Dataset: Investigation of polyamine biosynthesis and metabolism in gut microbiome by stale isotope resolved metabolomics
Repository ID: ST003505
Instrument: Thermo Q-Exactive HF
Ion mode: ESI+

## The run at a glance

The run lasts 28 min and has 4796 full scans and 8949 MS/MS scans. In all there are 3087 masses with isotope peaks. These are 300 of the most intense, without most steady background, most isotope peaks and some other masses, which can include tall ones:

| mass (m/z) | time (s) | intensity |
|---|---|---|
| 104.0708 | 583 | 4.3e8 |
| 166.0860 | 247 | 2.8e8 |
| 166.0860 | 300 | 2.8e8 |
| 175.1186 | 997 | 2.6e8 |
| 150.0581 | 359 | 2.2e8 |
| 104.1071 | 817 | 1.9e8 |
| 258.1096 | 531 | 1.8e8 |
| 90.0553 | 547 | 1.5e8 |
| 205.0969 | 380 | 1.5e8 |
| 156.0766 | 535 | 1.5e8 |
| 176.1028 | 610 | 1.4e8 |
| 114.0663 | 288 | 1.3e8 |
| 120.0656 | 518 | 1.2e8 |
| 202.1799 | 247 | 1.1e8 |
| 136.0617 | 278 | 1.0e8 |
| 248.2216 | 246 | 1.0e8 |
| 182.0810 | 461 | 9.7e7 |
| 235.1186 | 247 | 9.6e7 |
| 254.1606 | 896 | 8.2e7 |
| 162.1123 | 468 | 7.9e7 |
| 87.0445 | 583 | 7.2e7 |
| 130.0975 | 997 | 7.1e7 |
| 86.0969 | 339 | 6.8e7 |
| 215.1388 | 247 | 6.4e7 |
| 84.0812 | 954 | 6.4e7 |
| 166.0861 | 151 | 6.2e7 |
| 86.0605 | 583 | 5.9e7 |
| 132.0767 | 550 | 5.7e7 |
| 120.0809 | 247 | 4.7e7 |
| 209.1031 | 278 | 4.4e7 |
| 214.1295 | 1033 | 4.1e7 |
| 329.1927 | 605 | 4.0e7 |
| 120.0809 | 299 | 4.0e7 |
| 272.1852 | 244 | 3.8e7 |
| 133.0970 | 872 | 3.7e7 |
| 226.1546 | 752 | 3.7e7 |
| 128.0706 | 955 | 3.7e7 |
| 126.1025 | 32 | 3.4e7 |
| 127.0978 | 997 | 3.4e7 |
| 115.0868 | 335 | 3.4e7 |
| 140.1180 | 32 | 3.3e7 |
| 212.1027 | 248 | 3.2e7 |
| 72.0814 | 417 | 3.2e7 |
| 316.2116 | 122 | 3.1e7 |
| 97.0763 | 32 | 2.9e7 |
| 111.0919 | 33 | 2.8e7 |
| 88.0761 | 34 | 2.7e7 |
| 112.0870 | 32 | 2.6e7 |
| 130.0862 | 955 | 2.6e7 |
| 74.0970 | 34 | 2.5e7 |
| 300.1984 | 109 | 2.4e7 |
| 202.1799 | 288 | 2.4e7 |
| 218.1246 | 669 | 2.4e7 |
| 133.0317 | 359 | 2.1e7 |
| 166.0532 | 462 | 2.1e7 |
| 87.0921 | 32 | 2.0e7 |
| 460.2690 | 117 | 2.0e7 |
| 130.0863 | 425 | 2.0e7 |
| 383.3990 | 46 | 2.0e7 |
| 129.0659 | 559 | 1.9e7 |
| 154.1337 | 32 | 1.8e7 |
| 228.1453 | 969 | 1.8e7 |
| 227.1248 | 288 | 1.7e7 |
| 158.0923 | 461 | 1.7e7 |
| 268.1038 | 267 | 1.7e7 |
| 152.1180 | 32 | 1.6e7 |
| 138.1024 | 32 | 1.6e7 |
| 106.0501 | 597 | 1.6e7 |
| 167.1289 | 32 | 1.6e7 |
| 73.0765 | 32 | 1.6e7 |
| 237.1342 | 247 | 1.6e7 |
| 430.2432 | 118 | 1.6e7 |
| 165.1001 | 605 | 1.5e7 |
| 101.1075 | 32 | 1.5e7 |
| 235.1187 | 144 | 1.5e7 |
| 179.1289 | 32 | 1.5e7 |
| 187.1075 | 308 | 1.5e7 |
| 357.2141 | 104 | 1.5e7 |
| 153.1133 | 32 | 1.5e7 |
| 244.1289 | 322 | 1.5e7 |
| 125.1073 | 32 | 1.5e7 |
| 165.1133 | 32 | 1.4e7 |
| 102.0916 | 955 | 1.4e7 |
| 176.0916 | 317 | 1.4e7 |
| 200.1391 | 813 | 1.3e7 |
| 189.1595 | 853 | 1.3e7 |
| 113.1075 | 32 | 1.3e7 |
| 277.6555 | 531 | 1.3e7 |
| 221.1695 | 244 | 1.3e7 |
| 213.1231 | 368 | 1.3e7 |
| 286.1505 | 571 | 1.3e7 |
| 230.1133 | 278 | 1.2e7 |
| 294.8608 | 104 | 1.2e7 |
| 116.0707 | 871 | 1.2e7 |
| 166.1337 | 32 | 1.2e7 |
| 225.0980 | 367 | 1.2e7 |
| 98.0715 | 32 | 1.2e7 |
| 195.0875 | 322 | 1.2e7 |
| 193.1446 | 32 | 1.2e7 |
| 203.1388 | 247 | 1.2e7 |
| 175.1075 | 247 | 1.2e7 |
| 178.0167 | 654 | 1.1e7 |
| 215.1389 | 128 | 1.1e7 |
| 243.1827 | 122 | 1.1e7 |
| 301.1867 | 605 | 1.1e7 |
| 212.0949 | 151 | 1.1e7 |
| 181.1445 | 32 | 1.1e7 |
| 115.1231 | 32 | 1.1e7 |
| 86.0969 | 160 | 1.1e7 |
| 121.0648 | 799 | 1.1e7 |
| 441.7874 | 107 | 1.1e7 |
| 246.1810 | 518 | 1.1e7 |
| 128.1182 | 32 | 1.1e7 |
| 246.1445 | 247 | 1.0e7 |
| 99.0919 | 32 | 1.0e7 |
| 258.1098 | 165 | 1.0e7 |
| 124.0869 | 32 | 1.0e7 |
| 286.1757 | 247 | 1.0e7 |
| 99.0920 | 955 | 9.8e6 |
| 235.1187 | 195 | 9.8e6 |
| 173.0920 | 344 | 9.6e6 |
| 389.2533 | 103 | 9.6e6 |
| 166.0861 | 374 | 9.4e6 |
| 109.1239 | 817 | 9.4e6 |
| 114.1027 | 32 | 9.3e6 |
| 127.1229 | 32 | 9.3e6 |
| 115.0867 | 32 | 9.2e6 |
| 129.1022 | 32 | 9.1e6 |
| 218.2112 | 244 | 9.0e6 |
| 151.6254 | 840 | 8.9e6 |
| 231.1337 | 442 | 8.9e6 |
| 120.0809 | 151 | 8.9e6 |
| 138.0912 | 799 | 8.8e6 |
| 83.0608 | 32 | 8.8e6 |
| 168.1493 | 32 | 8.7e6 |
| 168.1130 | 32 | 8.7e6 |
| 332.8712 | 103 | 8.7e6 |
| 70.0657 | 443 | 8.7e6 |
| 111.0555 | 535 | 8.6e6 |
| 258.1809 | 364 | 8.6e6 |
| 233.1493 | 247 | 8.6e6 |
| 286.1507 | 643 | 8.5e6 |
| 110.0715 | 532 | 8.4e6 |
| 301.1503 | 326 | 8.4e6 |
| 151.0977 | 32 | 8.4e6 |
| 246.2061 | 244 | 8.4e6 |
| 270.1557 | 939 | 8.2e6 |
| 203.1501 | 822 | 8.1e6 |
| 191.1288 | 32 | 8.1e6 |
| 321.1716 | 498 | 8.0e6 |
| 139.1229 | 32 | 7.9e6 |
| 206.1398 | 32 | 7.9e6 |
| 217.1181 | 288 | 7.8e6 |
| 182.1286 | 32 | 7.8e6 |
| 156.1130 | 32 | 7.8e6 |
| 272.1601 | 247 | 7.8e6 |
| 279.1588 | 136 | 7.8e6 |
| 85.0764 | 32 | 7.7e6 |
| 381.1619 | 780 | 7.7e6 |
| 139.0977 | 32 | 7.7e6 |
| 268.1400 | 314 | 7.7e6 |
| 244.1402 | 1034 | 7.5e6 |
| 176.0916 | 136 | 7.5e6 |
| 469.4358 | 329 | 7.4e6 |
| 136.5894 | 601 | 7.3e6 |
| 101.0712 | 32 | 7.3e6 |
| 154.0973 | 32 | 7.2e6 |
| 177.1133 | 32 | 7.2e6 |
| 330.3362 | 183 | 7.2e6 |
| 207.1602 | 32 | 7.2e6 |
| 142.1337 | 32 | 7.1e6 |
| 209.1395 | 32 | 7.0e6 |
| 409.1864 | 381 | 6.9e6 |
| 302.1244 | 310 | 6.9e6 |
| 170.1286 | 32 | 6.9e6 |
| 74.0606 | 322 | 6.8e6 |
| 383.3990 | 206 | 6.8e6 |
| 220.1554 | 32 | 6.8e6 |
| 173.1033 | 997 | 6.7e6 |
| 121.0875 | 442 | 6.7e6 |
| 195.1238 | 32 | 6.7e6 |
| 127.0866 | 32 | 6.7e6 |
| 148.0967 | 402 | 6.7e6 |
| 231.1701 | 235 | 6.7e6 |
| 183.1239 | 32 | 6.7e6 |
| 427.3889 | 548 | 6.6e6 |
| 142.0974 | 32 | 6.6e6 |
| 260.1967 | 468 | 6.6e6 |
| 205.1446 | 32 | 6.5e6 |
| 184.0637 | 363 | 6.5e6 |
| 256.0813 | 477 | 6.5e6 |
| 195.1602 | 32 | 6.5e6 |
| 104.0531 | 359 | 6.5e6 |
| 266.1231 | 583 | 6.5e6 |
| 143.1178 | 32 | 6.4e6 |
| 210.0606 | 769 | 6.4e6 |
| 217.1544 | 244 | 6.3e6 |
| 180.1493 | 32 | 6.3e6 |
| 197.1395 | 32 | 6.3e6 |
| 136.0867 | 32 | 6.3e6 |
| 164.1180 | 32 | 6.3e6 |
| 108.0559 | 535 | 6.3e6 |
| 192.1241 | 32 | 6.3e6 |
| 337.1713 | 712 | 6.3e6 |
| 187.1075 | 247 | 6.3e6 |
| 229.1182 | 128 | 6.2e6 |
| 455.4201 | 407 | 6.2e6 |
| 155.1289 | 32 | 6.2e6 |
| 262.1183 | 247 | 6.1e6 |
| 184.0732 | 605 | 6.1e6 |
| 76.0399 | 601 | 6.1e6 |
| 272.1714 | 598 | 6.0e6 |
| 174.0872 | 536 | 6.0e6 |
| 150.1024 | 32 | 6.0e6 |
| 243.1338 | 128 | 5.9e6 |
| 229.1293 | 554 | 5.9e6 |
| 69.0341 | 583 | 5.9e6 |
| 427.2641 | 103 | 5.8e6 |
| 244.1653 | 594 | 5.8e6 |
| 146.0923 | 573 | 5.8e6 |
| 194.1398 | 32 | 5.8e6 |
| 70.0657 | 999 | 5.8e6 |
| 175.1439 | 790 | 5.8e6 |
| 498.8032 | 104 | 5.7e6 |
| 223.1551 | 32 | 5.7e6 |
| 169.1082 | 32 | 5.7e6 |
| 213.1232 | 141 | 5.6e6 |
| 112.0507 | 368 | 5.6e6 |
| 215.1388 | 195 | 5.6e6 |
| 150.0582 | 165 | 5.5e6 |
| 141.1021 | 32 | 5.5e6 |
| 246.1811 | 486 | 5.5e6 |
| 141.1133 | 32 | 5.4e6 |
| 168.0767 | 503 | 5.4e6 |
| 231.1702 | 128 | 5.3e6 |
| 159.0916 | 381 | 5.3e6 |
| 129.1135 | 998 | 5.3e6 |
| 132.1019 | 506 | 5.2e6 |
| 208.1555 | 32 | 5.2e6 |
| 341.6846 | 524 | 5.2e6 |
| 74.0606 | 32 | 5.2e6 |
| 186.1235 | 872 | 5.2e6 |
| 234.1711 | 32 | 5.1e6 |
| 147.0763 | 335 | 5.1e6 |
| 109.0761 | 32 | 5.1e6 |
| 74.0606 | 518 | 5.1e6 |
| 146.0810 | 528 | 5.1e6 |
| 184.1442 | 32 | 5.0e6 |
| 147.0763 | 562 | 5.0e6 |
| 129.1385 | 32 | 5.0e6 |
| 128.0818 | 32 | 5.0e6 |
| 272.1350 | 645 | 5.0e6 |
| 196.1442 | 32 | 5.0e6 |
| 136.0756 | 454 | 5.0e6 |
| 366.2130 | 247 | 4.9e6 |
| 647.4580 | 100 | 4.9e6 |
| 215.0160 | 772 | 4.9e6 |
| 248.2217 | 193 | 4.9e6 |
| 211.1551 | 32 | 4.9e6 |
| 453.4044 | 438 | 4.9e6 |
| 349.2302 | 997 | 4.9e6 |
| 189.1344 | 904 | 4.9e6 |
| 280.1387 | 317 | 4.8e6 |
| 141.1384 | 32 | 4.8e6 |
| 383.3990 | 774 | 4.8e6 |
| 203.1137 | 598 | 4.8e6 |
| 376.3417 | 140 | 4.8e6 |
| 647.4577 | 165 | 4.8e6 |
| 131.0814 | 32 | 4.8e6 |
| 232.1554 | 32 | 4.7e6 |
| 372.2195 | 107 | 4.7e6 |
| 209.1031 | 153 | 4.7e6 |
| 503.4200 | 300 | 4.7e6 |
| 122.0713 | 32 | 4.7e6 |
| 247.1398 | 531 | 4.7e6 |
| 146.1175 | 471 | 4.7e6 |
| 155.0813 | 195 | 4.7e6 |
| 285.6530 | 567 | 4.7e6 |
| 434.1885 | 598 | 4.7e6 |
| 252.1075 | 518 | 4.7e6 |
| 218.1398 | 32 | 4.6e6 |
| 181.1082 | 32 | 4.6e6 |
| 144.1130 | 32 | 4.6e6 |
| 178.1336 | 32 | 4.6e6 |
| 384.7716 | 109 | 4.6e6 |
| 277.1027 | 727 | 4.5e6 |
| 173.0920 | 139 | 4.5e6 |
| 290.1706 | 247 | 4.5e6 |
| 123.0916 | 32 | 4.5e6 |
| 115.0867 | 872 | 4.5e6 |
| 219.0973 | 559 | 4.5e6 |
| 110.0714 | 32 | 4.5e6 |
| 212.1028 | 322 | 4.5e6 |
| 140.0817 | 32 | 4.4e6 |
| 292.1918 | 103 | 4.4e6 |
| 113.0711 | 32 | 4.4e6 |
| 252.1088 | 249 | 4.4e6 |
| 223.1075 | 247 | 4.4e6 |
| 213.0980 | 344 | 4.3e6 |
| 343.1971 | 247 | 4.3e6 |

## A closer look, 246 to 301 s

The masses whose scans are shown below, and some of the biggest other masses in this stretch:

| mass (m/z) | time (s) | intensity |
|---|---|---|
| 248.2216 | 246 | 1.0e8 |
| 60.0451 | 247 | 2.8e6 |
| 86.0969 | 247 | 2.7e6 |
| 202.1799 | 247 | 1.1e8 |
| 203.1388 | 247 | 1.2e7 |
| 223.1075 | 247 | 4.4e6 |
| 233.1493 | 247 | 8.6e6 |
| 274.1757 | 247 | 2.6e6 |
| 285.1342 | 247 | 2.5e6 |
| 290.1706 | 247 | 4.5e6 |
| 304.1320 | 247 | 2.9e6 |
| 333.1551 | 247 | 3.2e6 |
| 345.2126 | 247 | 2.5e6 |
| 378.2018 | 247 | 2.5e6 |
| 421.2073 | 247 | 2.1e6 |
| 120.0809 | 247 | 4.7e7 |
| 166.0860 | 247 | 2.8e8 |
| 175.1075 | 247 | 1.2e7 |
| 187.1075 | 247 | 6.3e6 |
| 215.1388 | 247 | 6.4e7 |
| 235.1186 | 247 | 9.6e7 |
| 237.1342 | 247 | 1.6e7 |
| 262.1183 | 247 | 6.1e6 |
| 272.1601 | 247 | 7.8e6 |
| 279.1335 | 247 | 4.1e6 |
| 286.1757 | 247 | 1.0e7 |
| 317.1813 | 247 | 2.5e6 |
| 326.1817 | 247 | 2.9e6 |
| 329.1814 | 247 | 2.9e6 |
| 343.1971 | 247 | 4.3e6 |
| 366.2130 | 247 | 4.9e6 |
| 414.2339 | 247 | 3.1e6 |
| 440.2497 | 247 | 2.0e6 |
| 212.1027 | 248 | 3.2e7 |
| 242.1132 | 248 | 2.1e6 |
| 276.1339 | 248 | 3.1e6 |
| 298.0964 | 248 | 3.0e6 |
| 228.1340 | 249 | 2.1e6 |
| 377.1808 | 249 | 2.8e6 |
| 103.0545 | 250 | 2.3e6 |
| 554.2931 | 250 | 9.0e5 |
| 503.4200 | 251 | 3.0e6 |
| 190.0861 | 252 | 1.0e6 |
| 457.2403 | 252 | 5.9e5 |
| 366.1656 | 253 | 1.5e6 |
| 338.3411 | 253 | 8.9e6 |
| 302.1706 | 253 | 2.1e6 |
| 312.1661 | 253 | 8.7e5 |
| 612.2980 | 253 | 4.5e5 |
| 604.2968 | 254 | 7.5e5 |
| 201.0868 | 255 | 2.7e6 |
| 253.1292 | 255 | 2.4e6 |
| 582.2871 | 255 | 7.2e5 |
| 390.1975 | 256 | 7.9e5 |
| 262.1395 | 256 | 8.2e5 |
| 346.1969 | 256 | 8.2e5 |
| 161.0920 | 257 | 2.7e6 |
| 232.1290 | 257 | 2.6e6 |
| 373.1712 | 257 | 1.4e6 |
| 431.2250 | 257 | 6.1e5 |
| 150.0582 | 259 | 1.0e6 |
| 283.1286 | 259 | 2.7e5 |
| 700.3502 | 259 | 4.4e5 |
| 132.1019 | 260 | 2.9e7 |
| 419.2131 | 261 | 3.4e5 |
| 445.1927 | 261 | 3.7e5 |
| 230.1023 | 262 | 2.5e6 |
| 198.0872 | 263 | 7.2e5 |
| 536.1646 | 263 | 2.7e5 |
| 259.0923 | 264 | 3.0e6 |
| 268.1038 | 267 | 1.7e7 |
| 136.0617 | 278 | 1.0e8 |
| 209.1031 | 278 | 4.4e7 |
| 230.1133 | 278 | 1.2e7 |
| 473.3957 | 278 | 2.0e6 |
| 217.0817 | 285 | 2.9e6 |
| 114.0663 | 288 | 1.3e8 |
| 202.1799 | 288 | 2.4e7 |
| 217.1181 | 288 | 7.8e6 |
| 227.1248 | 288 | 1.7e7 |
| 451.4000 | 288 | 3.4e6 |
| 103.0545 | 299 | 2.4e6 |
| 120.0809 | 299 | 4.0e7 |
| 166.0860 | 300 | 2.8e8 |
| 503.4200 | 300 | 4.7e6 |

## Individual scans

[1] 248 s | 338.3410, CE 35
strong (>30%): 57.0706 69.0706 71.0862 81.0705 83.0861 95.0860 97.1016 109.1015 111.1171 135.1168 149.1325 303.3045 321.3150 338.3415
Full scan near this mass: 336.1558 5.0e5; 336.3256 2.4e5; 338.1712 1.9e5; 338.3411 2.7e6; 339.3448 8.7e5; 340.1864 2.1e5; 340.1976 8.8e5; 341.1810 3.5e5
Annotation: Composition C22H44NO+; not identified further. Estimated probability 1.00.
Fragment ions: 57.0706 C4H9+; 69.0706 C5H9+; 71.0862 C5H11+; 81.0705 C6H9+; 83.0861 C6H11+; 95.0860 C7H11+; 97.1016 C7H13+; 109.1015 C8H13+; 111.1171 C8H15+; 135.1168 C10H15+; 149.1325 C11H17+; 303.3045 C22H39+ (H2O + NH3 lost); 321.3150 C22H41O+ (NH3 lost); 338.3415 C22H44NO+ (precursor)

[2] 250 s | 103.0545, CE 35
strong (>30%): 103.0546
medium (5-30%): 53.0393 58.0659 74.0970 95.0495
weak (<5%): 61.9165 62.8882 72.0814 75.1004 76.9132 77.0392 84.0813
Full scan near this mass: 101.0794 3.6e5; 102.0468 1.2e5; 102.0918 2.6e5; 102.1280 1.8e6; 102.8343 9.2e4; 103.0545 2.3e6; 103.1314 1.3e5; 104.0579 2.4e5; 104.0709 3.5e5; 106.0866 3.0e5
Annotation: Ion formula probably C8H7+. This spectrum alone may not be enough to confirm it.

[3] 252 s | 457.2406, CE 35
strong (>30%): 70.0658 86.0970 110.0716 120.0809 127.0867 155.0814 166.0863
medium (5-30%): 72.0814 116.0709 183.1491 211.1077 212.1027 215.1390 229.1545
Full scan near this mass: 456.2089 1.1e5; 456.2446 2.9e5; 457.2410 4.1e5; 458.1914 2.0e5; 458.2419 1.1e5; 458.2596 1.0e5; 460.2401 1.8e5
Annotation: Low-mass fragments fit 127.0867 C6H11N2O+, 120.0809 C8H10N+, 116.0709 C5H10NO2+, 110.0716 C5H8N3+, 86.0970 C5H12N+, 72.0814 C4H10N+, 70.0658 C4H8N+. Possible markers: 120.0809 (phenylalanine immonium), 110.0716 (histidine immonium), 86.0970 (leucine or isoleucine immonium). Tentative formulas, best first: C19H33N6O7+, score 0.11. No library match.

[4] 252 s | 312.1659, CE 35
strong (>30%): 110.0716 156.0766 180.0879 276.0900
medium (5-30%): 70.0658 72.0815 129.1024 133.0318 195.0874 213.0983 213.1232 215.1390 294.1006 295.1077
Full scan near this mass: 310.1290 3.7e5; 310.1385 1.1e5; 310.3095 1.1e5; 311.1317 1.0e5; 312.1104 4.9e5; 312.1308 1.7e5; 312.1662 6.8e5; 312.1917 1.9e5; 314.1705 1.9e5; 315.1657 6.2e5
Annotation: Ion formula probably C12H26NO8+. This spectrum alone may not be enough to confirm it. The spectrum may be mixed.

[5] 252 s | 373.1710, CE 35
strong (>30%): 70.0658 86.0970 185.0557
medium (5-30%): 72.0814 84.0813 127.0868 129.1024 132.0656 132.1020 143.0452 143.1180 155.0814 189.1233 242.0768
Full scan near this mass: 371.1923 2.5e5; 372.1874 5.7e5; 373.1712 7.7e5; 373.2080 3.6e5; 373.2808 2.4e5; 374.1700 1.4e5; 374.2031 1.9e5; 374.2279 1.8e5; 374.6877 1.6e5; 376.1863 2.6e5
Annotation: Ion formula probably C15H25N4O7+. Estimated probability 0.61.
Fragment ions: 70.0658 C4H8N+; 72.0814 C4H10N+; 84.0813 C5H10N+; 86.0970 C5H12N+; 127.0868 C6H11N2O+; 129.1024 C6H13N2O+; 132.0656 C5H10NO3+; 132.1020 C6H14NO2+; 143.0452 C5H7N2O3+; 143.1180 C7H15N2O+; 155.0814 C7H11N2O2+; 185.0557 C7H9N2O4+; 189.1233 C8H17N2O3+; 242.0768 C9H12N3O5+

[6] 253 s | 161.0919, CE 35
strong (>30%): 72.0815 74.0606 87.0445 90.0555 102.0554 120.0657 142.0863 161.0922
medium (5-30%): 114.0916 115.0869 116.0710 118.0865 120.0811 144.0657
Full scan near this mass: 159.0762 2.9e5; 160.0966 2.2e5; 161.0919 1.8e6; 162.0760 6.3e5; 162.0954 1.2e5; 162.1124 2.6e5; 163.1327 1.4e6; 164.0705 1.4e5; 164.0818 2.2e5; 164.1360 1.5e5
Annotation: Composition C6H13N2O3+; not identified further. Estimated probability 1.00.
Fragment ions: 72.0815 C4H10N+ (C2H3NO3 lost); 74.0606 C3H8NO+ (C3H5NO2 lost); 87.0445 C4H7O2+ (C2H6N2O lost); 90.0555 C3H8NO2+ (C3H5NO lost); 102.0554 C4H8NO2+ (C2H5NO lost); 115.0869 C5H11N2O+ (CH2O2 lost); 116.0710 C5H10NO2+ (CH3NO lost); 118.0865 C5H12NO2+ (HNCO lost); 120.0657 C4H10NO3+ (C2H3N lost); 144.0657 C6H10NO3+ (NH3 lost); 161.0922 C6H13N2O3+ (precursor)

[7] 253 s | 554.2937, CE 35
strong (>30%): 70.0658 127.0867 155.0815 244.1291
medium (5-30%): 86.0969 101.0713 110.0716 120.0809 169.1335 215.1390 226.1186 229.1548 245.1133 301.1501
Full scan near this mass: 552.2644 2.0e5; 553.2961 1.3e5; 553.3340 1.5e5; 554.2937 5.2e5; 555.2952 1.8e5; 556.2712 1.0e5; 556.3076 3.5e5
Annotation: Ion formula probably C24H40N7O8+. This spectrum alone may not be enough to confirm it. Estimated probability 0.70.
Fragment ions: 70.0658 C4H8N+; 86.0969 C5H12N+; 101.0713 C4H9N2O+; 110.0716 C5H8N3+; 120.0809 C8H10N+; 127.0867 C6H11N2O+; 155.0815 C7H11N2O2+; 169.1335 C9H17N2O+; 215.1390 C10H19N2O3+; 226.1186 C10H16N3O3+; 229.1548 C11H21N2O3+; 244.1291 C10H18N3O4+; 245.1133 C10H17N2O5+; 301.1501 C10H19N7O4+•

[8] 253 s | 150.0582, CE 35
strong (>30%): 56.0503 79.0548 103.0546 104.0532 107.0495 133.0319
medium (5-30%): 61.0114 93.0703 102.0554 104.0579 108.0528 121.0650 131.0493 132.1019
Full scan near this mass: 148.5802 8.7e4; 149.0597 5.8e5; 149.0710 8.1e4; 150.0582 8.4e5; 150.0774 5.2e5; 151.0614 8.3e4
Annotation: [M+H]+ of C5H11NO2S, probably Methionine, CSCCC(N)C(=O)O.

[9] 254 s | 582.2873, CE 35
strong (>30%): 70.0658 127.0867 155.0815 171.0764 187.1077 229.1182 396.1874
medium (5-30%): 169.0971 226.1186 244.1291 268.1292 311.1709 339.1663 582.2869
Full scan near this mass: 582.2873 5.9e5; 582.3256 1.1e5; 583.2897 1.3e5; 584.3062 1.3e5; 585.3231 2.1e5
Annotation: Low-mass fragments fit 171.0764 C7H11N2O3+, 127.0867 C6H11N2O+, 70.0658 C4H8N+. Possible markers: 70.0658 (proline immonium). Tentative formulas, best first: C25H40N7O9+, score 0.09. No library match.

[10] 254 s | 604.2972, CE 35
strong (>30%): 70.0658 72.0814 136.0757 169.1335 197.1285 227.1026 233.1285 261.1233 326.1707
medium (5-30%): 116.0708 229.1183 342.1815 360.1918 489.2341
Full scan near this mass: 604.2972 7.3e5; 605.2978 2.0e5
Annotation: [M+H]+ of C29H41N5O9; a weak lead is beta-casochemotide-1, CC(C)C(NC(=O)C1CCCN1C(=O)C(N)Cc1ccc(O)cc1)C(=O)NC(CCC(=O)O)C(=O)N1CCCC1C(=O)O or something close to it. Estimated probability 0.59. Class: Polypeptides.
Fragment ions: 70.0658 C4H8N+; 72.0814 C4H10N+; 116.0708 C5H10NO2+; 136.0757 C8H10NO+; 169.1335 C9H17N2O+; 197.1285 C10H17N2O2+; 227.1026 C10H15N2O4+; 229.1183 C10H17N2O4+; 233.1285 C13H17N2O2+; 261.1233 C14H17N2O3+; 326.1707 C15H24N3O5+; 342.1815 C19H24N3O3+; 360.1918 C19H26N3O4+; 489.2341 C24H33N4O7+

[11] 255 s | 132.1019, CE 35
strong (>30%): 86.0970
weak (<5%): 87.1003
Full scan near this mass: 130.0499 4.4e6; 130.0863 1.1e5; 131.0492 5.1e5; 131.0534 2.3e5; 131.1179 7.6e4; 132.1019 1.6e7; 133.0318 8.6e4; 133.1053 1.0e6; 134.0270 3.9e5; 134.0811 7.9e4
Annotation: Composition C6H14NO2+; not identified further. Estimated probability 1.00.
Fragment ions: 86.0970 C5H12N+ (CH2O2 lost)

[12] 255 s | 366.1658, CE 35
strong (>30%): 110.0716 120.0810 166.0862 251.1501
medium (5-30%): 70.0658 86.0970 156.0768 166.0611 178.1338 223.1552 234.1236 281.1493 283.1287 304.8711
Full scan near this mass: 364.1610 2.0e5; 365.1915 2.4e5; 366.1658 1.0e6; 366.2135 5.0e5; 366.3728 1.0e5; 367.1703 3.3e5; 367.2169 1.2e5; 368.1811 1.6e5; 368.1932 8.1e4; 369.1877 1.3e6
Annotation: Ion C17H24N3O6+, likely [M+H]+ of C17H23N3O6; structure open. Estimated probability 0.84.
Fragment ions: 70.0658 C4H8N+; 86.0970 C5H12N+; 110.0716 C5H8N3+; 120.0810 C8H10N+; 156.0768 C6H10N3O2+; 166.0611 C7H8N3O2+; 166.0862 C9H12NO2+; 178.1338 C10H16N3+; 234.1236 C12H16N3O2+; 281.1493 C14H21N2O4+ (C3H3NO2 lost); 283.1287 C13H19N2O5+ (C4H5NO lost)

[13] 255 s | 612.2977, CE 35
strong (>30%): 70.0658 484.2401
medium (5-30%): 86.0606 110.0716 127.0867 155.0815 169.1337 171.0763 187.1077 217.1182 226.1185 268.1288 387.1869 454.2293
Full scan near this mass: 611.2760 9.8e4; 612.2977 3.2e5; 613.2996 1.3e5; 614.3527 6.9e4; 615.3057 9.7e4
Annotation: Low-mass fragments fit 171.0763 C7H11N2O3+, 169.1337 C9H17N2O+, 127.0867 C6H11N2O+, 110.0716 C5H8N3+, 86.0606 C4H8NO+, 70.0658 C4H8N+. Possible markers: 110.0716 (histidine immonium), 70.0658 (proline immonium). No formula scored well. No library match.

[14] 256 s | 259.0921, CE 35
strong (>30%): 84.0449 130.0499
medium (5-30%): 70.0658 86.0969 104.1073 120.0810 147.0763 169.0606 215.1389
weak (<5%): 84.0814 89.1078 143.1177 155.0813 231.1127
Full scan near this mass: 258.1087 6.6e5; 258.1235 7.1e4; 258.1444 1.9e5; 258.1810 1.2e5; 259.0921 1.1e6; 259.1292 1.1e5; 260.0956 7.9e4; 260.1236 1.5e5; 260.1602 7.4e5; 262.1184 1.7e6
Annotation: Composition C10H15N2O6+; not identified further. Estimated probability 0.98.
Fragment ions: 70.0658 C4H8N+; 84.0449 C4H6NO+; 84.0814 C5H10N+; 86.0969 C5H12N+; 120.0810 C8H10N+; 130.0499 C5H8NO3+; 143.1177 C7H15N2O+; 147.0763 C5H11N2O3+; 169.0606 C7H9N2O3+ (C3H6O3 lost)

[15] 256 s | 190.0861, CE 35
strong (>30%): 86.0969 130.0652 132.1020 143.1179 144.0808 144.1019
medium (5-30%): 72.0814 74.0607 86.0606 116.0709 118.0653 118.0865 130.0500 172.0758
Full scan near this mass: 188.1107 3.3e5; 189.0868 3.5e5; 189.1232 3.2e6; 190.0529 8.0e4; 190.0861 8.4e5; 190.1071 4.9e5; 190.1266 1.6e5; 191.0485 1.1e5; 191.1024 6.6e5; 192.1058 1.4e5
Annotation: Ion formula probably C11H12NO2+.

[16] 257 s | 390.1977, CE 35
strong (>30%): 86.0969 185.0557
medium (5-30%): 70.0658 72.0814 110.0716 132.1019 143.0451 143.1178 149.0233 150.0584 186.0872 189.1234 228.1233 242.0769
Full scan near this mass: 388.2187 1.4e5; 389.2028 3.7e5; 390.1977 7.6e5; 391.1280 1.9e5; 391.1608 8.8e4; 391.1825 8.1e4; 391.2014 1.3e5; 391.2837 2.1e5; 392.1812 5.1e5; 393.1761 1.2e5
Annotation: Ion formula probably C15H28N5O7+. Another ion of the same compound would help confirm this. Estimated probability 0.79.
Fragment ions: 70.0658 C4H8N+; 72.0814 C4H10N+; 86.0969 C5H12N+; 110.0716 C5H8N3+; 132.1019 C6H14NO2+; 143.0451 C5H7N2O3+; 143.1178 C7H15N2O+; 149.0233 C8H5O3+; 185.0557 C7H9N2O4+; 186.0872 C7H12N3O3+; 189.1234 C8H17N2O3+; 228.1233 C11H18NO4+; 242.0769 C9H12N3O5+

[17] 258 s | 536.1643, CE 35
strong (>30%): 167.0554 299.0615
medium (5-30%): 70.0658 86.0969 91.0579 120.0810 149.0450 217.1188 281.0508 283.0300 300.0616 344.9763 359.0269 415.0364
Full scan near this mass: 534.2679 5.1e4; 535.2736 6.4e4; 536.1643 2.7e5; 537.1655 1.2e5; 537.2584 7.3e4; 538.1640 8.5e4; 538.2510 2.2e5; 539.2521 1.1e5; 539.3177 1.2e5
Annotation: Low-mass fragments fit 149.0450 C5H9O5+, 120.0810 C8H10N+, 86.0969 C5H12N+, 70.0658 C4H8N+. Possible markers: 120.0810 (phenylalanine immonium), 70.0658 (proline immonium). No formula scored well. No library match.

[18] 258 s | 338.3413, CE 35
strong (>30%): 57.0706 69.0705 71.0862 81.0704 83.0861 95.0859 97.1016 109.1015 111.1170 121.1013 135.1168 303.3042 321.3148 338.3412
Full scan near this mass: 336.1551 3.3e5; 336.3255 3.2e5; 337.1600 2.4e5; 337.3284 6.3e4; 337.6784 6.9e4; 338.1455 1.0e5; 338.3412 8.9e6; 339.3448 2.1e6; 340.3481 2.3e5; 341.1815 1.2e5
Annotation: Composition C22H44NO+; not identified further. Estimated probability 1.00.
Fragment ions: 57.0706 C4H9+; 69.0705 C5H9+; 71.0862 C5H11+; 81.0704 C6H9+; 83.0861 C6H11+; 95.0859 C7H11+; 97.1016 C7H13+; 109.1015 C8H13+; 111.1170 C8H15+; 121.1013 C9H13+; 135.1168 C10H15+; 303.3042 C22H39+ (H2O + NH3 lost); 321.3148 C22H41O+ (NH3 lost); 338.3412 C22H44NO+ (precursor)

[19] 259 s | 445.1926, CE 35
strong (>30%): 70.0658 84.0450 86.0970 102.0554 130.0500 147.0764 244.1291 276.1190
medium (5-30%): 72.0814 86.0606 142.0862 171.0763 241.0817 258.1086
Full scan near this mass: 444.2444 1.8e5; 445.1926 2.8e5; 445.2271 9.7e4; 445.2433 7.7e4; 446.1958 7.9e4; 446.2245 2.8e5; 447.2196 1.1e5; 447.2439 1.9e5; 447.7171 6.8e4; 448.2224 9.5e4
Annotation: Ion formula probably C18H29N4O9+. Estimated probability 0.59.
Fragment ions: 70.0658 C4H8N+; 72.0814 C4H10N+; 84.0450 C4H6NO+; 86.0606 C4H8NO+; 86.0970 C5H12N+; 102.0554 C4H8NO2+; 130.0500 C5H8NO3+; 142.0862 C7H12NO2+; 147.0764 C5H11N2O3+; 171.0763 C7H11N2O3+; 241.0817 C10H13N2O5+; 244.1291 C10H18N3O4+; 258.1086 C10H16N3O5+; 276.1190 C10H18N3O6+

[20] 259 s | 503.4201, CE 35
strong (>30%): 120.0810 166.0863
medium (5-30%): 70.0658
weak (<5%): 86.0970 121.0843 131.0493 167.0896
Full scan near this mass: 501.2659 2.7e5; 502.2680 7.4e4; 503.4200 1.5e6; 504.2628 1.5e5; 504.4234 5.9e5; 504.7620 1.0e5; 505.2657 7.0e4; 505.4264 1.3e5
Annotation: Ion C31H55N2O3+, likely [M+NH4]+ of C31H51NO3; structure open. Estimated probability 0.93.
Fragment ions: 70.0658 C4H8N+; 86.0970 C5H12N+; 120.0810 C8H10N+; 166.0863 C9H12NO2+

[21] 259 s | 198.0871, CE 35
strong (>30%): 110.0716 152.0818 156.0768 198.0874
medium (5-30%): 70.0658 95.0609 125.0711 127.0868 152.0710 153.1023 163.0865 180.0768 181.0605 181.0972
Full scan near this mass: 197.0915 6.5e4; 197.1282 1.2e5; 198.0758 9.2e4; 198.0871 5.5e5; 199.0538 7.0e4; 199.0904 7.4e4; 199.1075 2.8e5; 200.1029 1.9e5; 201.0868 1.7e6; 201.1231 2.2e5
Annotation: [M+H]+ of C8H11N3O3, probably N-Acetylhistidine, CC(=O)NC(Cc1cnc[nH]1)C(=O)O. Estimated probability 0.87. Class: Carboxylic acids and derivatives.
Possible structures for C8H11N3O3 [M+H]+ (probability): N-Acetylhistidine, CC(=O)NC(Cc1cnc[nH]1)C(=O)O 87%; not listed 13%
Fragment ions: 70.0658 C4H8N+; 95.0609 C5H7N2+; 110.0716 C5H8N3+ histidine immonium; 125.0711 C6H9N2O+ (C2H3NO2 lost); 127.0868 C6H11N2O+ (C2HNO2 lost); 152.0818 C7H10N3O+ (CH2O2 lost); 156.0768 C6H10N3O2+ (C2H2O lost); 180.0768 C8H10N3O2+ (H2O lost); 181.0605 C8H9N2O3+ (NH3 lost); 198.0874 C8H12N3O3+ (precursor)

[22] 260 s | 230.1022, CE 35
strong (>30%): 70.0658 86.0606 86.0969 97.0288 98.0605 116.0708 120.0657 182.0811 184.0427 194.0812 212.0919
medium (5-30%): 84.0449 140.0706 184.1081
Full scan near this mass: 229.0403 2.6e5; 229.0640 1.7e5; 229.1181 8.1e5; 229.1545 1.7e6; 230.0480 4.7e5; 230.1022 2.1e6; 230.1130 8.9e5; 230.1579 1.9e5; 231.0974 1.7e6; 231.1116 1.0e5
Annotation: Ion formula probably C10H16NO5+. Estimated probability 0.58.
Fragment ions: 70.0658 C4H8N+; 84.0449 C4H6NO+; 86.0606 C4H8NO+; 86.0969 C5H12N+; 97.0288 C5H5O2+; 98.0605 C5H8NO+; 116.0708 C5H10NO2+; 120.0657 C4H10NO3+; 140.0706 C7H10NO2+ (C3H6O3 lost); 182.0811 C9H12NO3+ (CH4O2 lost); 194.0812 C10H12NO3+ (2 H2O lost); 212.0919 C10H14NO4+ (H2O lost)

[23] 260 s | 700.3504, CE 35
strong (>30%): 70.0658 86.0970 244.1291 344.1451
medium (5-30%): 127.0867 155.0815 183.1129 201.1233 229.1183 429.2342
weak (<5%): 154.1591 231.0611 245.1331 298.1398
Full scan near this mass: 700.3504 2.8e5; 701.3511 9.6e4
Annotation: Ion formula probably C30H50N7O12+. Estimated probability 0.90.
Fragment ions: 70.0658 C4H8N+; 86.0970 C5H12N+; 127.0867 C6H11N2O+; 155.0815 C7H11N2O2+; 183.1129 C9H15N2O2+; 201.1233 C9H17N2O3+; 229.1183 C10H17N2O4+; 231.0611 C8H11N2O6+; 244.1291 C10H18N3O4+

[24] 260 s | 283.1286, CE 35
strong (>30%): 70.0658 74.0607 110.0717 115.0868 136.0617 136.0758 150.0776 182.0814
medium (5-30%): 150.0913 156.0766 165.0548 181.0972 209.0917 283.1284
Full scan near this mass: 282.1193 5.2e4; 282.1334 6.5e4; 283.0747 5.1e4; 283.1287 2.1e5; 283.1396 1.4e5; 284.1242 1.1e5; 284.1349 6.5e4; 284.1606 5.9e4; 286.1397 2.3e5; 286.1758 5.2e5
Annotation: [M+H]+ of C13H18N2O5; a weak lead is Thr-Tyr, CC(O)C(N)C(=O)NC(Cc1ccc(O)cc1)C(=O)O or something close to it. Estimated probability 0.67. Class: Carboxylic acids and derivatives.
Fragment ions: 70.0658 C4H8N+; 74.0607 C3H8NO+; 115.0868 C5H11N2O+; 136.0617 C4H10NO4+; 136.0758 C8H10NO+; 150.0913 C9H12NO+; 165.0548 C9H9O3+; 181.0972 C9H13N2O2+; 182.0814 C9H12NO3+; 209.0917 C10H13N2O3+ (C3H6O2 lost); 283.1284 C13H19N2O5+ (precursor)

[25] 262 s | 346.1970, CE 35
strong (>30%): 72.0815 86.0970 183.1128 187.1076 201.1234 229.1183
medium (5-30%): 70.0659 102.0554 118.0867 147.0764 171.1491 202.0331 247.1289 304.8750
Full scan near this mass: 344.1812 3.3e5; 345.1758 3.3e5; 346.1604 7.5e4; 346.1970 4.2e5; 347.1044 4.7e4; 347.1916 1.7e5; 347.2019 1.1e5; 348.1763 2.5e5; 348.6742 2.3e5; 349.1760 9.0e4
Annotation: Ion formula probably C15H28N3O6+. Estimated probability 0.80.
Possible structures for C15H27N3O6 [M+H]+ (probability): Leu-Asp-Val, CC(C)CC(N)C(=O)NC(CC(=O)O)C(=O)NC(C(=O)O)C(C)C 6%; Val-Glu-Val, CC(C)C(N)C(=O)NC(CCC(=O)O)C(=O)NC(C(=O)O)C(C)C 5%; Val-Asp-Ile, CCC(C)C(NC(=O)C(CC(=O)O)NC(=O)C(N)C(C)C)C(=O)O 5%; Ile-Asp-Val, CCC(C)C(N)C(=O)NC(CC(=O)O)C(=O)NC(C(=O)O)C(C)C 4%; Glu-Val-Val, CC(C)C(NC(=O)C(NC(=O)C(N)CCC(=O)O)C(C)C)C(=O)O 4%; not listed 76%
Fragment ions: 70.0659 C4H8N+; 72.0815 C4H10N+; 86.0970 C5H12N+; 102.0554 C4H8NO2+; 118.0867 C5H12NO2+; 147.0764 C5H11N2O3+; 171.1491 C9H19N2O+; 183.1128 C9H15N2O2+; 187.1076 C8H15N2O3+; 201.1234 C9H17N2O3+; 229.1183 C10H17N2O4+; 247.1289 C10H19N2O5+ (C5H9NO lost)

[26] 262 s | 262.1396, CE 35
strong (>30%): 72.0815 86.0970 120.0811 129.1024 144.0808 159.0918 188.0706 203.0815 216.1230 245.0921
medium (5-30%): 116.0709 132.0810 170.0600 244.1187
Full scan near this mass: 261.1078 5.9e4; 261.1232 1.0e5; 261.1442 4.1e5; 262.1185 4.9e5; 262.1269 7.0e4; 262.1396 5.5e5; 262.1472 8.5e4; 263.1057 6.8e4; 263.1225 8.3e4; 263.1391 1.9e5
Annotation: Ion formula probably C10H20N3O5+. Another ion of the same compound would help confirm this. The spectrum may be mixed.

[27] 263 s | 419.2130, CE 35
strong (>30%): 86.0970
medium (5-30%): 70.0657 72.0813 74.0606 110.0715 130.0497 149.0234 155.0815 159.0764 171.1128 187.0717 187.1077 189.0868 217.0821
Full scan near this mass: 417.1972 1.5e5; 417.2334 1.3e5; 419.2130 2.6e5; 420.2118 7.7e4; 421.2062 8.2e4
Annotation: Ion formula probably C17H31N4O8+. This spectrum alone may not be enough to confirm it. Estimated probability 0.56.
Fragment ions: 70.0657 C4H8N+; 72.0813 C4H10N+; 74.0606 C3H8NO+; 86.0970 C5H12N+; 110.0715 C5H8N3+; 130.0497 C5H8NO3+; 149.0234 C8H5O3+; 155.0815 C7H11N2O2+; 159.0764 C6H11N2O3+; 171.1128 C8H15N2O2+; 187.0717 C7H11N2O4+; 187.1077 C8H15N2O3+; 189.0868 C7H13N2O4+; 217.0821 C8H13N2O5+

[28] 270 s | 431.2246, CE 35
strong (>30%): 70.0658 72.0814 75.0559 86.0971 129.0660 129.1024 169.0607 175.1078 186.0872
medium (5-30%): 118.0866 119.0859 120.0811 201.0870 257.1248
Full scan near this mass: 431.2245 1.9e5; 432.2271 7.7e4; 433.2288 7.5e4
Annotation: Ion C17H31N6O7+, likely [M+H]+ of C17H30N6O7; structure open. Estimated probability 0.89.
Possible structures for C17H30N6O7 [M+H]+ (probability): CC(NC(=O)C(CCC(N)=O)NC(=O)CN)C(=O)NCC(=O)NC(C(=O)O)C(C)C (in silico) 12%; CC(NC(=O)CN)C(=O)NCC(=O)NC(C)C(=O)NCC(=O)NC(C(=O)O)C(C)C 3%; not listed 85%
Fragment ions: 70.0658 C4H8N+; 72.0814 C4H10N+; 75.0559 C2H7N2O+; 86.0971 C5H12N+; 118.0866 C5H12NO2+; 119.0859 C9H11+; 120.0811 C8H10N+; 129.0660 C5H9N2O2+; 129.1024 C6H13N2O+; 169.0607 C7H9N2O3+; 175.1078 C7H15N2O3+; 186.0872 C7H12N3O3+; 201.0870 C8H13N2O4+; 257.1248 C10H17N4O4+

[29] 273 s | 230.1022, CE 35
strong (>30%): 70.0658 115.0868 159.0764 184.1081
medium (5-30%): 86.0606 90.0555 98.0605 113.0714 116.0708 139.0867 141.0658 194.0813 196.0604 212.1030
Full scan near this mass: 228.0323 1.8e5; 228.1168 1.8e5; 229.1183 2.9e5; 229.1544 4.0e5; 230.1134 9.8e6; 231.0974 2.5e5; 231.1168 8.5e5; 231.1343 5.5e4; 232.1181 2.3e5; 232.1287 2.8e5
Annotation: Composition C10H16NO5+; not identified further. Another ion of the same compound would help confirm this. The spectrum may be mixed.

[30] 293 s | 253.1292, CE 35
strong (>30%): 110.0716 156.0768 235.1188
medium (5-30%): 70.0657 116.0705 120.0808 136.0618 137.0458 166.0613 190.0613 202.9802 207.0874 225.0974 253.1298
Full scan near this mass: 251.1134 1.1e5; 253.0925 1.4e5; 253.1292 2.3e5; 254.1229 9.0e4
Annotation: [M+H]+ of C11H16N4O3; a weak lead is Histidylproline, NC(Cc1c[nH]cn1)C(=O)N1CCCC1C(=O)O or something close to it. Estimated probability 0.61. Class: Carboxylic acids and derivatives.
Possible structures for C11H16N4O3 [M+H]+ (probability): Histidylproline, NC(Cc1c[nH]cn1)C(=O)N1CCCC1C(=O)O 46%; Pro-His, O=C(O)C(Cc1cnc[nH]1)NC(=O)C1CCCN1 3%; not listed 51%
Fragment ions: 70.0657 C4H8N+; 110.0716 C5H8N3+; 116.0705 C5H10NO2+; 120.0808 C8H10N+; 137.0458 C5H5N4O+; 156.0768 C6H10N3O2+ (C5H7NO lost); 166.0613 C7H8N3O2+ (C4H9NO lost); 190.0613 C9H8N3O2+; 207.0874 C9H11N4O2+ (C2H6O lost); 235.1188 C11H15N4O2+ (H2O lost); 253.1298 C11H17N4O3+ (precursor)

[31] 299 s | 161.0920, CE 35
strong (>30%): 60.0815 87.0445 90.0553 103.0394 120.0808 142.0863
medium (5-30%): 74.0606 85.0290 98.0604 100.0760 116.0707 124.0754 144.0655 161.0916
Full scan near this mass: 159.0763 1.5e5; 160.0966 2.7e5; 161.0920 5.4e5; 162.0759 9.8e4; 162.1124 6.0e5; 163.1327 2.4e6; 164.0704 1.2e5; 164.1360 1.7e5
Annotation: Ion C6H13N2O3+, likely [M+H]+ of C6H12N2O3; structure open. Estimated probability 0.93.
Possible structures for C6H12N2O3 [M+H]+ (probability): beta-Ala-Ala, CC(NC(=O)CCN)C(=O)O 6%; alanyl-L-alanine, CC(N)C(=O)NC(C)C(=O)O 5%; not listed 89%
Fragment ions: 60.0815 C3H10N+; 74.0606 C3H8NO+ (C3H5NO2 lost); 85.0290 C4H5O2+ (C2H8N2O lost); 87.0445 C4H7O2+ (C2H6N2O lost); 90.0553 C3H8NO2+ (C3H5NO lost); 98.0604 C5H8NO+ (CH5NO2 lost); 100.0760 C5H10NO+ (CH3NO2 lost); 103.0394 C4H7O3+ (C2H6N2 lost); 116.0707 C5H10NO2+ (CH3NO lost); 144.0655 C6H10NO3+ (NH3 lost); 161.0916 C6H13N2O3+ (precursor)

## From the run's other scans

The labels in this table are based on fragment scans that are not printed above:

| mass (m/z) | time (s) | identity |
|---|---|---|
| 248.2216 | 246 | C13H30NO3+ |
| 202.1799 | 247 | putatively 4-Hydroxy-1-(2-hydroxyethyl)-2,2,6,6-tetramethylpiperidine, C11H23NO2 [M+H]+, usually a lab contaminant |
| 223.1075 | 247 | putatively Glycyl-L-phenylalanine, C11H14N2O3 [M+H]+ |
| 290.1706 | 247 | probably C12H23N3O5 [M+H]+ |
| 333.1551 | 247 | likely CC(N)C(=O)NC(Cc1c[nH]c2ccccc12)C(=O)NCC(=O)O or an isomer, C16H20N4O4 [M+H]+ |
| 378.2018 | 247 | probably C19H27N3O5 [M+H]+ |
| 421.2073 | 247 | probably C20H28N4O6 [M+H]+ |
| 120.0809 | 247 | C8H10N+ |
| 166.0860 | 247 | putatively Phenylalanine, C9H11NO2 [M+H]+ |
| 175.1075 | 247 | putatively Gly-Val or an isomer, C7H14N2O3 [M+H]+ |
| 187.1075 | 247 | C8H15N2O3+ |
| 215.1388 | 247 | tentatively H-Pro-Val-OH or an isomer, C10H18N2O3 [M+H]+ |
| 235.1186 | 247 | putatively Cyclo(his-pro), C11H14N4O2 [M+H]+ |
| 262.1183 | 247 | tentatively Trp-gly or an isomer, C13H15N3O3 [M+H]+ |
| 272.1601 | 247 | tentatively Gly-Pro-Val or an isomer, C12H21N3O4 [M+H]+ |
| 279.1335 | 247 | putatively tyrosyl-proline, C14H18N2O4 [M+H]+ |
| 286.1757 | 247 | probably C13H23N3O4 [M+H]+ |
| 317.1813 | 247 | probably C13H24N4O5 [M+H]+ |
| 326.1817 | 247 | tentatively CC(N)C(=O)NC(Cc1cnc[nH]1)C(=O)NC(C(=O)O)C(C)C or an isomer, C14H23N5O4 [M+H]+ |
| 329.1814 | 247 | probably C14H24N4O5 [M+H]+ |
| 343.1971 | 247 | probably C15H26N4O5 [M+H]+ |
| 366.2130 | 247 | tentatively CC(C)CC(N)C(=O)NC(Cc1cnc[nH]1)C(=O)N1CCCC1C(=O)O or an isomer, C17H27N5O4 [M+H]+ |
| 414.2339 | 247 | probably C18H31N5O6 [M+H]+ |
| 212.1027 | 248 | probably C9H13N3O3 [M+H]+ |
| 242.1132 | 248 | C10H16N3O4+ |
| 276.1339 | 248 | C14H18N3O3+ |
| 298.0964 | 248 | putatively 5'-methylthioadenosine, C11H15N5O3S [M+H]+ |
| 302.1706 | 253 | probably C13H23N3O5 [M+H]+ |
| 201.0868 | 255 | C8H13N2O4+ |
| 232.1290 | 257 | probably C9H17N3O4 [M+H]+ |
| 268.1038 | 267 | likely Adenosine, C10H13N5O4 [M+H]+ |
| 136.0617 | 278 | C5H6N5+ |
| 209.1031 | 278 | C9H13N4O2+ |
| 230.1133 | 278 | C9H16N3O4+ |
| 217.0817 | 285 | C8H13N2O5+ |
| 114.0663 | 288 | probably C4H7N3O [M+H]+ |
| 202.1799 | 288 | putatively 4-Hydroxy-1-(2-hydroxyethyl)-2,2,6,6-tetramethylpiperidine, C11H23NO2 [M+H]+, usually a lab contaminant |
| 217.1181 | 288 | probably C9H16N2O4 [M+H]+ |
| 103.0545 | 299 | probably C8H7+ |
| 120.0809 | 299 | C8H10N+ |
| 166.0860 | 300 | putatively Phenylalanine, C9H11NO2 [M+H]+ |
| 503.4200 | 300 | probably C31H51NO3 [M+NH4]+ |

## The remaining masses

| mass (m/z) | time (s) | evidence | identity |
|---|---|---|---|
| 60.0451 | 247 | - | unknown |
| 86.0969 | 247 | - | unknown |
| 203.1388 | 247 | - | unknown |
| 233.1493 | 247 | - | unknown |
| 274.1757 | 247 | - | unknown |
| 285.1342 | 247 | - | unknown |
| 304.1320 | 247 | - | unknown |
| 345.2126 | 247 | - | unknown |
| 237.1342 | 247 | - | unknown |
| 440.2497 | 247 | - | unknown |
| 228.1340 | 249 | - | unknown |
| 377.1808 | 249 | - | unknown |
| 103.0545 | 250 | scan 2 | tentatively C8H7+ |
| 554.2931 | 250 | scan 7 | tentatively C24H40N7O8+ |
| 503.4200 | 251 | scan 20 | probably C31H51NO3 [M+NH4]+ |
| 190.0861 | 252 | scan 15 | tentatively C11H12NO2+ |
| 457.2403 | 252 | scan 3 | unknown |
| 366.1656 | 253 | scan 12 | probably C17H23N3O6 [M+H]+ |
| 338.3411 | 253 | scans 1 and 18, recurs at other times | C22H44NO+ (perhaps background, or a peak's tail) |
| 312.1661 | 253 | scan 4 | tentatively C12H26NO8+ (the spectrum may be mixed) |
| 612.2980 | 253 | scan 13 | unknown |
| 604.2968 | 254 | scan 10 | tentatively beta-casochemotide-1 or an isomer, C29H41N5O9 [M+H]+ |
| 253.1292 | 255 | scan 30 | tentatively Histidylproline or an isomer, C11H16N4O3 [M+H]+ |
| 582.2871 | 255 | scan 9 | unknown |
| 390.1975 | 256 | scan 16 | tentatively C15H28N5O7+ |
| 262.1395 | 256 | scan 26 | tentatively C10H20N3O5+ (the spectrum may be mixed) |
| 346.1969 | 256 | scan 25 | tentatively C15H28N3O6+ |
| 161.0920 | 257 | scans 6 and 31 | probably C6H12N2O3 [M+H]+ |
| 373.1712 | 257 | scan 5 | tentatively C15H25N4O7+ |
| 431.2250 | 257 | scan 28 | probably C17H30N6O7 [M+H]+ |
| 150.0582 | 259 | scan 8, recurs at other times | likely Methionine, C5H11NO2S [M+H]+ (perhaps background, or a peak's tail) |
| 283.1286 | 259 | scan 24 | tentatively Thr-Tyr or an isomer, C13H18N2O5 [M+H]+ |
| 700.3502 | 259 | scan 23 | tentatively C30H50N7O12+ |
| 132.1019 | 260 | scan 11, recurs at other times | C6H14NO2+ (perhaps background, or a peak's tail) |
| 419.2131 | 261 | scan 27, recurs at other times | tentatively C17H31N4O8+ (perhaps background, or a peak's tail) |
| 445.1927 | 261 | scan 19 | tentatively C18H29N4O9+ |
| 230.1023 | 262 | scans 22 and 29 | tentatively C10H16NO5+ |
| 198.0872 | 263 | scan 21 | likely N-Acetylhistidine, C8H11N3O3 [M+H]+ |
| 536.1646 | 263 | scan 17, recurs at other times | unknown (perhaps background, or a peak's tail) |
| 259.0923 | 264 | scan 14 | C10H15N2O6+ |
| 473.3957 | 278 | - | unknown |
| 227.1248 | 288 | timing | probably [2M+H]+ of the molecule that gives 114.0663 (C4H7N3O) |
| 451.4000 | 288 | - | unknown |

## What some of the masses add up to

- At 288 s, 2 masses probably come from one molecule, C4H7N3O: 114.0663 [M+H]+ and 227.1248 [2M+H]+.